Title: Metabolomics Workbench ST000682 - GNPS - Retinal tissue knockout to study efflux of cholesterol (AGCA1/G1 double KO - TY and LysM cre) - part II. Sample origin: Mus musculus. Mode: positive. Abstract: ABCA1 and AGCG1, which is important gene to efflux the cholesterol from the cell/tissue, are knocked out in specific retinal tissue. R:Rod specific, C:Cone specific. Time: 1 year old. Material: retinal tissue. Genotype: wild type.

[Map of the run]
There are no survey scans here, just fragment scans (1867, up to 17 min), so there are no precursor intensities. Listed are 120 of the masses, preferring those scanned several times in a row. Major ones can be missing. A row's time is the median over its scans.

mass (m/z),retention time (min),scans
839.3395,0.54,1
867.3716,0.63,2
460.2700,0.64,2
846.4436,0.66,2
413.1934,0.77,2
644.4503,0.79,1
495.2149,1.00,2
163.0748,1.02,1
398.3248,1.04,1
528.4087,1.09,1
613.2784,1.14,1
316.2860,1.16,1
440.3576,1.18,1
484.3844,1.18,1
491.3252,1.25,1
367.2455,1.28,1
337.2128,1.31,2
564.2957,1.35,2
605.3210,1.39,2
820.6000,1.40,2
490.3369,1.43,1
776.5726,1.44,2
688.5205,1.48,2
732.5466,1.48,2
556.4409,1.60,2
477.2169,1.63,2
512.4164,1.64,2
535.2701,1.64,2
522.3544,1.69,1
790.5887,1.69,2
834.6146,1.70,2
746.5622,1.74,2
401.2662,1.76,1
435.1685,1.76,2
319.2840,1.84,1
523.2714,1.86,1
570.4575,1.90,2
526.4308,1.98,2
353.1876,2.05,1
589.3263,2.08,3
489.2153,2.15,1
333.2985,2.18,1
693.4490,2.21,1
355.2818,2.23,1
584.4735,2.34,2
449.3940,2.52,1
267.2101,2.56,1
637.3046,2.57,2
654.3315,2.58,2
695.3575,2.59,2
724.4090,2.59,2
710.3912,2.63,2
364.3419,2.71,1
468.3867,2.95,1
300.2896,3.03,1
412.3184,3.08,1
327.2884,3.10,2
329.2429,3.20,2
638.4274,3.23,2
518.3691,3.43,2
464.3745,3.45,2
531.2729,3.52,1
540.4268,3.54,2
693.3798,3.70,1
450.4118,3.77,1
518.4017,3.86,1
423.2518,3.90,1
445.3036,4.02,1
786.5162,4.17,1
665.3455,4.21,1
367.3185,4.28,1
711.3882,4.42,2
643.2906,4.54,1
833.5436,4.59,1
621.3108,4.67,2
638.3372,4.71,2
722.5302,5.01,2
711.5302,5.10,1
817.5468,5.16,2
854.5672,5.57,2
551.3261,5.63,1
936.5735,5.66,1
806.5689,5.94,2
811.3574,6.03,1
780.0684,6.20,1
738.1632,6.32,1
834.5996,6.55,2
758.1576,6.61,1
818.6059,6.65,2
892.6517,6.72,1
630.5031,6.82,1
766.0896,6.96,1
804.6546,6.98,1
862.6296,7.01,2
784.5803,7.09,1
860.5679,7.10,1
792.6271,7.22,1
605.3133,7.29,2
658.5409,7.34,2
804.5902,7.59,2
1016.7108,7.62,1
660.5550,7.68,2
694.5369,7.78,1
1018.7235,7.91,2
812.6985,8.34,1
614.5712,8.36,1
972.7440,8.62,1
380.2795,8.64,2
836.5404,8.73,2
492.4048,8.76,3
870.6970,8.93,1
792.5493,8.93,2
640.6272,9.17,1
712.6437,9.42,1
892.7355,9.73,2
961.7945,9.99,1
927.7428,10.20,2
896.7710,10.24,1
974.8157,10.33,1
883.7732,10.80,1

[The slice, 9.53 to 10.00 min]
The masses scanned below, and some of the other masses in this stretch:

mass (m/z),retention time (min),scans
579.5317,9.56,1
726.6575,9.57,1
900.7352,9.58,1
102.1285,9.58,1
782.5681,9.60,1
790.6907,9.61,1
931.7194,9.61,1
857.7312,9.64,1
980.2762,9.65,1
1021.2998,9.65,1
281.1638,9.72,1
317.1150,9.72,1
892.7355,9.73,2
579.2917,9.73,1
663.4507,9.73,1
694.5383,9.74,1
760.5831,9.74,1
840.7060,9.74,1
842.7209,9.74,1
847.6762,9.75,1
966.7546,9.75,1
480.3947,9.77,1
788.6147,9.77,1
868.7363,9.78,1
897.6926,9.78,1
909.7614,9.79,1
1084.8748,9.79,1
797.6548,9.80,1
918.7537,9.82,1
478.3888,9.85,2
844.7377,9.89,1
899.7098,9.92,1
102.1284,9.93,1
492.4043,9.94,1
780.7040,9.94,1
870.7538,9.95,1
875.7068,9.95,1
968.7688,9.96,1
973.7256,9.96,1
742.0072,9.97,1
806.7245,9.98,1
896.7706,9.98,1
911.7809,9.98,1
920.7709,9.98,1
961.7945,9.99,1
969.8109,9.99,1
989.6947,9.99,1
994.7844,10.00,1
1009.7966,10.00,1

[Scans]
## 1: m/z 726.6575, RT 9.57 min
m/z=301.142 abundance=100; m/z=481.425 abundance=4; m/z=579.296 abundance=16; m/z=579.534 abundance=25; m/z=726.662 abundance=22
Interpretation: Best ion formula, uncertain: C44H88NO6+.

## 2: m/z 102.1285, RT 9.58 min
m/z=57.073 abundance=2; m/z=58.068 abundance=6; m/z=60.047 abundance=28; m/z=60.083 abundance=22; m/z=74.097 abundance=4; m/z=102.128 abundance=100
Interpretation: Losses from the precursor: C2H4 to 74.097. By mass alone: 74.097 C4H12N+.

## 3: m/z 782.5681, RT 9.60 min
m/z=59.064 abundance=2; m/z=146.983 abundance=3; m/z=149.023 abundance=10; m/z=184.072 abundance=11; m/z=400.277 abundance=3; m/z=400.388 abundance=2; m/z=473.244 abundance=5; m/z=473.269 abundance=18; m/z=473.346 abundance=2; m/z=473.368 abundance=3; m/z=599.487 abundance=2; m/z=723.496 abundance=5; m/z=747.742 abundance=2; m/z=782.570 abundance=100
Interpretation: Probably PC 36:4, C44H80NO8P, as [M+H]+. Estimated probability 0.74.
Peak formulas, by exact mass:
- m/z 149.023 C8H5O3+
- m/z 184.072 C5H15NO4P+
- m/z 473.269 C24H42O7P+
- m/z 723.496 C41H72O8P+ (C3H9N lost)
- m/z 782.570 C44H81NO8P+ precursor

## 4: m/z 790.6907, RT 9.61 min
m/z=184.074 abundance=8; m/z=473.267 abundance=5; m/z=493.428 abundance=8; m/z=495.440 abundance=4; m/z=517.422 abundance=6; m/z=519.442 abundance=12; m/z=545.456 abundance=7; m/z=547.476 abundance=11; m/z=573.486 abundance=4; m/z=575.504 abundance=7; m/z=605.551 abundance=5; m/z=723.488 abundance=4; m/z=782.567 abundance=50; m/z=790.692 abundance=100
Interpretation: Level 3: TG 46:3 | C49H88O6 | [M+NH4]+. Only the total of carbons and double bonds is known.
Peak formulas, by exact mass:
- m/z 493.428 C31H57O4+
- m/z 495.440 C31H59O4+
- m/z 519.442 C33H59O4+
- m/z 545.456 C35H61O4+
- m/z 547.476 C35H63O4+
- m/z 573.486 C37H65O4+
- m/z 575.504 C37H67O4+
- m/z 605.551 C39H73O4+
- m/z 790.692 C49H92NO6+ precursor

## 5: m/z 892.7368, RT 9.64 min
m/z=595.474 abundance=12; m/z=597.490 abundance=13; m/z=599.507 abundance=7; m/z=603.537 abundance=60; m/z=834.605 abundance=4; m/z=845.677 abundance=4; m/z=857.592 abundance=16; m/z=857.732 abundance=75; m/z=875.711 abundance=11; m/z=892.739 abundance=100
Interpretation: Best ion formula, uncertain: C57H98NO6+. Estimated probability 0.78. Likely class: Glycerolipids.
Peak formulas, by exact mass:
- m/z 595.474 C39H63O4+
- m/z 597.490 C39H65O4+
- m/z 603.537 C39H71O4+
- m/z 875.711 C57H95O6+ (NH3 lost)
- m/z 892.739 C57H98NO6+ precursor

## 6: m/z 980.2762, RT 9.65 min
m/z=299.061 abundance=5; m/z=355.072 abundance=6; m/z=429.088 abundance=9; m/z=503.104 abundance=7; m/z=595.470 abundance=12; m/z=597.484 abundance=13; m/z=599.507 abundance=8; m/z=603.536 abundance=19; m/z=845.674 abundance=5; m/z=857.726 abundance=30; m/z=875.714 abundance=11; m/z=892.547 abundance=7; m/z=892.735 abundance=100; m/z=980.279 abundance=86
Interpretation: Likely siloxane background ion. A better scan would help confirm this. Estimated probability 0.93.

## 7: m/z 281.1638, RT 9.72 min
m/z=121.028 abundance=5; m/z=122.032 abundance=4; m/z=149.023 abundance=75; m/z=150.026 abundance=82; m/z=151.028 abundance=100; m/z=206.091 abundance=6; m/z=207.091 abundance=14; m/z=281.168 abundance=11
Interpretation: Best ion formula, uncertain: C16H23O4+. The selected precursor is its M+2 isotope peak.

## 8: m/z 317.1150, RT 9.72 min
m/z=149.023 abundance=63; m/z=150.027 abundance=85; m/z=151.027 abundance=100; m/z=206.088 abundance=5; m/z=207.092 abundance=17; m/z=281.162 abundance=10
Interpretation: Composition C16H22KO4+; not identified further. Some main peaks are unassigned, so the spectrum may be mixed.

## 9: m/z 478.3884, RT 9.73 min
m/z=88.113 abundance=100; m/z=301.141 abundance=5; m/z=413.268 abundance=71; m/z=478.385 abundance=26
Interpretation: Best ion formula, uncertain: C29H52NO4+. A better scan would help confirm this.

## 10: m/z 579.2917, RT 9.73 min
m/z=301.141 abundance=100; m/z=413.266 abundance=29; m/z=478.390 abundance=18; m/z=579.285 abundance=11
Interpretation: Composition C32H44NaO8+; not identified further. Estimated probability 0.98.
Peak formulas, by exact mass:
- m/z 301.141 C16H22NaO4+
- m/z 413.266 C24H38NaO4+

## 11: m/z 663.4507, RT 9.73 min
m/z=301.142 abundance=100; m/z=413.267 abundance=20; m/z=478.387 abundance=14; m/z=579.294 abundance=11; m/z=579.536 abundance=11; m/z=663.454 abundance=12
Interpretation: Best ion formula, uncertain: C42H64O4P+. A better scan would help confirm this.

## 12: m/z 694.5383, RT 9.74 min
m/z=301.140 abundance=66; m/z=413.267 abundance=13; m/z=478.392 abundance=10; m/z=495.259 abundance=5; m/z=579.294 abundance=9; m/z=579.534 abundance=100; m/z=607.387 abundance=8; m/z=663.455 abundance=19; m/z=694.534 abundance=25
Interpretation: Composition C37H77NO8P+; not identified further.

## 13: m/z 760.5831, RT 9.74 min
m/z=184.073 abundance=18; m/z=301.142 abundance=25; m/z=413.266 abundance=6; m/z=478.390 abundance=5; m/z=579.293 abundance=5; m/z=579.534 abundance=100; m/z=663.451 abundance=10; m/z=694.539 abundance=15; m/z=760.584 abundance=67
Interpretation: Probably PC 34:1, C42H82NO8P, as [M+H]+. Estimated probability 0.83.
Peak formulas, by exact mass:
- m/z 184.073 C5H15NO4P+
- m/z 301.142 C11H26O7P+
- m/z 413.266 C19H42O7P+
- m/z 478.390 C29H52NO4+
- m/z 579.534 C37H71O4+
- m/z 694.539 C37H77NO8P+ (C5H6 lost)
- m/z 760.584 C42H83NO8P+ precursor

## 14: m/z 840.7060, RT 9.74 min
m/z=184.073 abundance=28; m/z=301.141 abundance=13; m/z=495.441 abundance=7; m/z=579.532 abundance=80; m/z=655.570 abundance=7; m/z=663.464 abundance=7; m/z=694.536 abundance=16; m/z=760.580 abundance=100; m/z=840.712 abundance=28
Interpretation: Composition C53H94NO6+; not identified further. A better scan would help confirm this.

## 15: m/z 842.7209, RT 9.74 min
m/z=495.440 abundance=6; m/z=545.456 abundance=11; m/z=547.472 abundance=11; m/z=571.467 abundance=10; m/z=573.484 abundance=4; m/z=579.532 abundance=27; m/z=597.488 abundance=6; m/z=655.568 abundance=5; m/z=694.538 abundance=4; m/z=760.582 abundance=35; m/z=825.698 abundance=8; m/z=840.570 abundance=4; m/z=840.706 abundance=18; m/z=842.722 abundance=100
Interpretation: Best ion formula, uncertain: C53H96NO6+.

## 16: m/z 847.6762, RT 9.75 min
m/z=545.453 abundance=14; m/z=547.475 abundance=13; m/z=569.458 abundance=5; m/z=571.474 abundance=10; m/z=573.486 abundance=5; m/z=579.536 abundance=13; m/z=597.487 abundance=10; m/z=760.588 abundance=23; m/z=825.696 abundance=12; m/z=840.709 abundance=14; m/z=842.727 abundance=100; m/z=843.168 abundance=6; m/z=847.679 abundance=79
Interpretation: Best ion formula, uncertain: C53H92NaO6+. Some main peaks are unassigned, so the spectrum may be mixed.

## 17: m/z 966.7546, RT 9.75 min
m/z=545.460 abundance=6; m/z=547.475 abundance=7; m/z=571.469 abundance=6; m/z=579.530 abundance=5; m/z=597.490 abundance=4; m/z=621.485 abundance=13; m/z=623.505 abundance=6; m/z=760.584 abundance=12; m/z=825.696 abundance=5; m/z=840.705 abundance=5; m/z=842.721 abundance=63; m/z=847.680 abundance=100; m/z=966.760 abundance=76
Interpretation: Best ion formula, uncertain: C63H100NO6+. Estimated probability 0.74.
Peak formulas, by exact mass:
- m/z 547.475 C35H63O4+
- m/z 597.490 C39H65O4+
- m/z 621.485 C41H65O4+
- m/z 623.505 C41H67O4+
- m/z 760.584 C49H78NO5+
- m/z 966.760 C63H100NO6+ precursor

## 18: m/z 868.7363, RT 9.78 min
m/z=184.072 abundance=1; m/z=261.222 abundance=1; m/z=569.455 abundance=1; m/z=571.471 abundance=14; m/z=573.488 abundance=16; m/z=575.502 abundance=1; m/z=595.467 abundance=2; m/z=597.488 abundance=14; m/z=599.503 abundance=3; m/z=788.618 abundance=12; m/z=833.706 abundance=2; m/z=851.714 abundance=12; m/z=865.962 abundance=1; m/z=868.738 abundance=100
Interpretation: Level 3: TG 52:6 | C55H94O6 | [M+NH4]+.
Peak formulas, by exact mass:
- m/z 261.222 C18H29O+
- m/z 569.455 C37H61O4+
- m/z 571.471 C37H63O4+
- m/z 573.488 C37H65O4+
- m/z 575.502 C37H67O4+
- m/z 597.488 C39H65O4+
- m/z 599.503 C39H67O4+
- m/z 833.706 C55H93O5+ (H2O + NH3 lost)
- m/z 851.714 C55H95O6+ (NH3 lost)
- m/z 868.738 C55H98NO6+ precursor

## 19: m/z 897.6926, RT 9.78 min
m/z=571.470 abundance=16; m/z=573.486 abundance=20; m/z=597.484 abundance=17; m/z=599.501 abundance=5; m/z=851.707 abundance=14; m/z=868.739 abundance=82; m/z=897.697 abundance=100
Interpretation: Best ion formula, uncertain: C57H94NaO6+. This ion alone may not settle the call.

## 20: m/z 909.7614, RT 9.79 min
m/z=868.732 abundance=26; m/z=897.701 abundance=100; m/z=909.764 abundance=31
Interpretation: Best ion formula, uncertain: C57H101N2O6+. This ion alone may not settle the call. Some main peaks are unassigned, so the spectrum may be mixed.

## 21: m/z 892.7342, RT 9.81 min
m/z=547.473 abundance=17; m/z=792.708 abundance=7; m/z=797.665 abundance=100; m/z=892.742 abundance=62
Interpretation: C57H98NO6+; most likely C57H94O6 as [M+NH4]+. No structure assigned. Estimated probability 0.85.
Peak formulas, by exact mass:
- m/z 547.473 C35H63O4+
- m/z 792.708 C49H94NO6+
- m/z 797.665 C51H89O6+ (C6H9N lost)
- m/z 892.742 C57H98NO6+ precursor

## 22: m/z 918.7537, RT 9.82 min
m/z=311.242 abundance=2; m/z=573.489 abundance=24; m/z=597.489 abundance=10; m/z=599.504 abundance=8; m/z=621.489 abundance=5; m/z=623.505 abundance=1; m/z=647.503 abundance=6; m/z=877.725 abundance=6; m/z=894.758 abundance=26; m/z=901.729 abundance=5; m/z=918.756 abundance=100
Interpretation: Composition C59H100NO6+; not identified further. Estimated probability 0.99. Likely class: Glycerolipids.
Peak formulas, by exact mass:
- m/z 573.489 C37H65O4+
- m/z 597.489 C39H65O4+
- m/z 599.504 C39H67O4+
- m/z 621.489 C41H65O4+
- m/z 623.505 C41H67O4+
- m/z 647.503 C43H67O4+
- m/z 877.725 C57H97O6+ (C2H3N lost)
- m/z 901.729 C59H97O6+ (NH3 lost)
- m/z 918.756 C59H100NO6+ precursor

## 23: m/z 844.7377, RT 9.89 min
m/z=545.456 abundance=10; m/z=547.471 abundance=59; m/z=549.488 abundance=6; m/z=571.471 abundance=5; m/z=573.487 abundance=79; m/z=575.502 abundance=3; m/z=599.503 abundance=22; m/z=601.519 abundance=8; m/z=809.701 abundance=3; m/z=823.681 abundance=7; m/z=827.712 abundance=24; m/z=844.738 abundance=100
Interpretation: Level 3: TG 50:4 | C53H94O6 | [M+NH4]+.
Peak formulas, by exact mass:
- m/z 545.456 C35H61O4+
- m/z 547.471 C35H63O4+
- m/z 549.488 C35H65O4+
- m/z 571.471 C37H63O4+
- m/z 573.487 C37H65O4+
- m/z 575.502 C37H67O4+
- m/z 599.503 C39H67O4+
- m/z 601.519 C39H69O4+
- m/z 809.701 C53H93O5+ (H2O + NH3 lost)
- m/z 827.712 C53H95O6+ (NH3 lost)
- m/z 844.738 C53H98NO6+ precursor

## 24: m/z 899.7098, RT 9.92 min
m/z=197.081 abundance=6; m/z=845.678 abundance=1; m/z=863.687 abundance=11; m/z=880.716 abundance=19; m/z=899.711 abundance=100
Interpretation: Best ion formula, uncertain: C57H96NaO6+. This ion alone may not settle the call.

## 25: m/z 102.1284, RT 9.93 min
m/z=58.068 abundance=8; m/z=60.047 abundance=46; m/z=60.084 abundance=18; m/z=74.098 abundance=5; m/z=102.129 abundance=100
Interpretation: Best ion formula, uncertain: C6H16N+.

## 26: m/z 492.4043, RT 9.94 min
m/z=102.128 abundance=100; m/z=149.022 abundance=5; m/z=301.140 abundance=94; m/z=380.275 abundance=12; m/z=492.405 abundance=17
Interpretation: Best ion formula, uncertain: C30H54NO4+. A better scan would help confirm this.

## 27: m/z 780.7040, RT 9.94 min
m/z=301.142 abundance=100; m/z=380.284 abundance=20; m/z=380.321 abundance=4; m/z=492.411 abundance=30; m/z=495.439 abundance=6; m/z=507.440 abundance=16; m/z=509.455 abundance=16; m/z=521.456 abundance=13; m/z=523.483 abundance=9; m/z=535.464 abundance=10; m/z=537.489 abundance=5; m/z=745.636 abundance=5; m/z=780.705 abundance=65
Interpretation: Best ion formula, uncertain: C48H94NO6+.

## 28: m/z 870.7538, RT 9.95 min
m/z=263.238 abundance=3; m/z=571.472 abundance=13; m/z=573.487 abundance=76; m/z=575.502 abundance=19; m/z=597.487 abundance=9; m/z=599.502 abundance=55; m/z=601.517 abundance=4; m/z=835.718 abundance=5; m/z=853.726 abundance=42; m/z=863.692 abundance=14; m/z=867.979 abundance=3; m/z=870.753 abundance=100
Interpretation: [M+NH4]+ of TG 52:5, C55H96O6 (rule-based lipid annotation). Only the total of carbons and double bonds is known.
Peak formulas, by exact mass:
- m/z 263.238 C18H31O+
- m/z 571.472 C37H63O4+
- m/z 573.487 C37H65O4+
- m/z 575.502 C37H67O4+
- m/z 597.487 C39H65O4+
- m/z 599.502 C39H67O4+
- m/z 601.517 C39H69O4+
- m/z 835.718 C55H95O5+ (H2O + NH3 lost)
- m/z 853.726 C55H97O6+ (NH3 lost)
- m/z 870.753 C55H100NO6+ precursor

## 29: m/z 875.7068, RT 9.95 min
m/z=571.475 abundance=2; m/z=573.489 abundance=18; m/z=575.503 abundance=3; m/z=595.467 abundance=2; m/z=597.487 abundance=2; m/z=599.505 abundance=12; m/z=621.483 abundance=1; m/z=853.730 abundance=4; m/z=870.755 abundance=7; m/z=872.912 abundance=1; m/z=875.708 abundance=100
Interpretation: Appears at about the same time as scan 28, and together they fit one molecule, C55H96O6, as [M+NH4]+ there and [M+Na]+ here. So this ion is probably C55H96NaO6+.
Peak formulas, by exact mass:
- m/z 571.475 C37H63O4+
- m/z 595.467 C37H64NaO4+
- m/z 621.483 C39H66NaO4+
- m/z 875.708 C55H96NaO6+ precursor

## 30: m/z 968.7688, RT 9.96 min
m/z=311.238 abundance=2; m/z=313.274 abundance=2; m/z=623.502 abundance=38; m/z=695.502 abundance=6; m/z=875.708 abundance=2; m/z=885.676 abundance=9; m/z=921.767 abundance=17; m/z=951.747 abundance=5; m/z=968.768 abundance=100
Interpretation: Level 3: TG 60:12 | C63H98O6 | [M+NH4]+.
Peak formulas, by exact mass:
- m/z 311.238 C22H31O+
- m/z 313.274 C19H37O3+
- m/z 623.502 C41H67O4+
- m/z 695.502 C47H67O4+
- m/z 875.708 C57H95O6+ (C6H7N lost)
- m/z 951.747 C63H99O6+ (NH3 lost)
- m/z 968.768 C63H102NO6+ precursor

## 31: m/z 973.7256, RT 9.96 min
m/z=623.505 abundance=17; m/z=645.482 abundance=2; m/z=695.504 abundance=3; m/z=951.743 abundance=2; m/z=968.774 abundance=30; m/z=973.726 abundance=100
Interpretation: Elutes with scan 30, and together they fit one molecule, C63H98O6, as [M+NH4]+ there and [M+Na]+ here. That would make the ion C63H98NaO6+.

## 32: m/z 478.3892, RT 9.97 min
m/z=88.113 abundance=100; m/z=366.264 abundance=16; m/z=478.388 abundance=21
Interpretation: Best ion formula, uncertain: C29H52NO4+. A better scan would help confirm this.

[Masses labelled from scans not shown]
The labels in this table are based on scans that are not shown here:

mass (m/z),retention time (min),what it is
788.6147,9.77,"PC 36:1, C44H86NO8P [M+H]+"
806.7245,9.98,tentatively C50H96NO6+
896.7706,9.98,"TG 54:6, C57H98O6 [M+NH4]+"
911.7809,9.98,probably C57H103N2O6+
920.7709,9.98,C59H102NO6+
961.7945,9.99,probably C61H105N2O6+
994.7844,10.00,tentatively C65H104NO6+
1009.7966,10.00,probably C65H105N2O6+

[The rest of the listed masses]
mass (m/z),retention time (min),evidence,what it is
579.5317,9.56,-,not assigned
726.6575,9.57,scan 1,tentatively C44H88NO6+
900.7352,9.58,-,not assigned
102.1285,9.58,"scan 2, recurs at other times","not assigned (perhaps background, or a peak's tail)"
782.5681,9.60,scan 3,"likely PC 36:4, C44H80NO8P [M+H]+"
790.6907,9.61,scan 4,"TG 46:3, C49H88O6 [M+NH4]+"
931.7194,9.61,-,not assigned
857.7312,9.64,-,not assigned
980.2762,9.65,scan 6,probably a siloxane background ion
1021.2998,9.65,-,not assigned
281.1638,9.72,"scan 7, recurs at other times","perhaps an isotope peak of C16H23O4+ (perhaps background, or a peak's tail)"
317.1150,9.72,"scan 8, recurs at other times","probably C16H22KO4+ (the spectrum may be mixed) (perhaps background, or a peak's tail)"
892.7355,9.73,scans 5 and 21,probably C57H94O6 [M+NH4]+
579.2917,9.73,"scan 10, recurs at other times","C32H44NaO8+ (perhaps background, or a peak's tail)"
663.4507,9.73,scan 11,tentatively C42H64O4P+
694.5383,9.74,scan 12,probably C37H77NO8P+
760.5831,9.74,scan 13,"likely PC 34:1, C42H82NO8P [M+H]+"
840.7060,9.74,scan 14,probably C53H94NO6+
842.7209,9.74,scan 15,tentatively C53H96NO6+
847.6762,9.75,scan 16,tentatively C53H92NaO6+ (the spectrum may be mixed)
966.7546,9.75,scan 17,tentatively C63H100NO6+
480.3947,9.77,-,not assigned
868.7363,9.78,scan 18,"TG 52:6, C55H94O6 [M+NH4]+"
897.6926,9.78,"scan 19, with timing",probably [M+Na]+ of the molecule that gives 892.7355 (C57H94O6)
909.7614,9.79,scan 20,tentatively C57H101N2O6+ (the spectrum may be mixed)
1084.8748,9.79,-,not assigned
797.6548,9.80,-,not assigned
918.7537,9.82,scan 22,C59H100NO6+
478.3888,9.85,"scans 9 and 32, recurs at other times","tentatively C29H52NO4+ (perhaps background, or a peak's tail)"
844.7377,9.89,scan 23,"TG 50:4, C53H94O6 [M+NH4]+"
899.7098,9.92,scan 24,tentatively C57H96NaO6+
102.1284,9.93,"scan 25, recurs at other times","tentatively C6H16N+ (perhaps background, or a peak's tail)"
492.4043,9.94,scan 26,tentatively C30H54NO4+
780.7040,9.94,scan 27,tentatively C48H94NO6+
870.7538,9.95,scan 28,"TG 52:5, C55H96O6 [M+NH4]+"
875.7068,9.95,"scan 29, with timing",probably [M+Na]+ of the molecule that gives 870.7538 (TG 52:5)
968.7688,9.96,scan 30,"TG 60:12, C63H98O6 [M+NH4]+"
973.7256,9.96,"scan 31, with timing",probably [M+Na]+ of the molecule that gives 968.7688 (TG 60:12)
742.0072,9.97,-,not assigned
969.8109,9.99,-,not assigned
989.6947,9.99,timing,probably [M+K]+ of the molecule that gives 968.7688 (TG 60:12)

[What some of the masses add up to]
- At 9.73 min, 2 masses probably come from one molecule, C57H94O6: 892.7355 [M+NH4]+ and 897.6926 [M+Na]+.
- At 9.95 min, 2 masses probably come from one molecule, TG 52:5 (C55H96O6): 870.7538 [M+NH4]+ and 875.7068 [M+Na]+.
- At 9.96 min, 3 masses probably come from one molecule, TG 60:12 (C63H98O6): 968.7688 [M+NH4]+, 973.7256 [M+Na]+ and 989.6947 [M+K]+.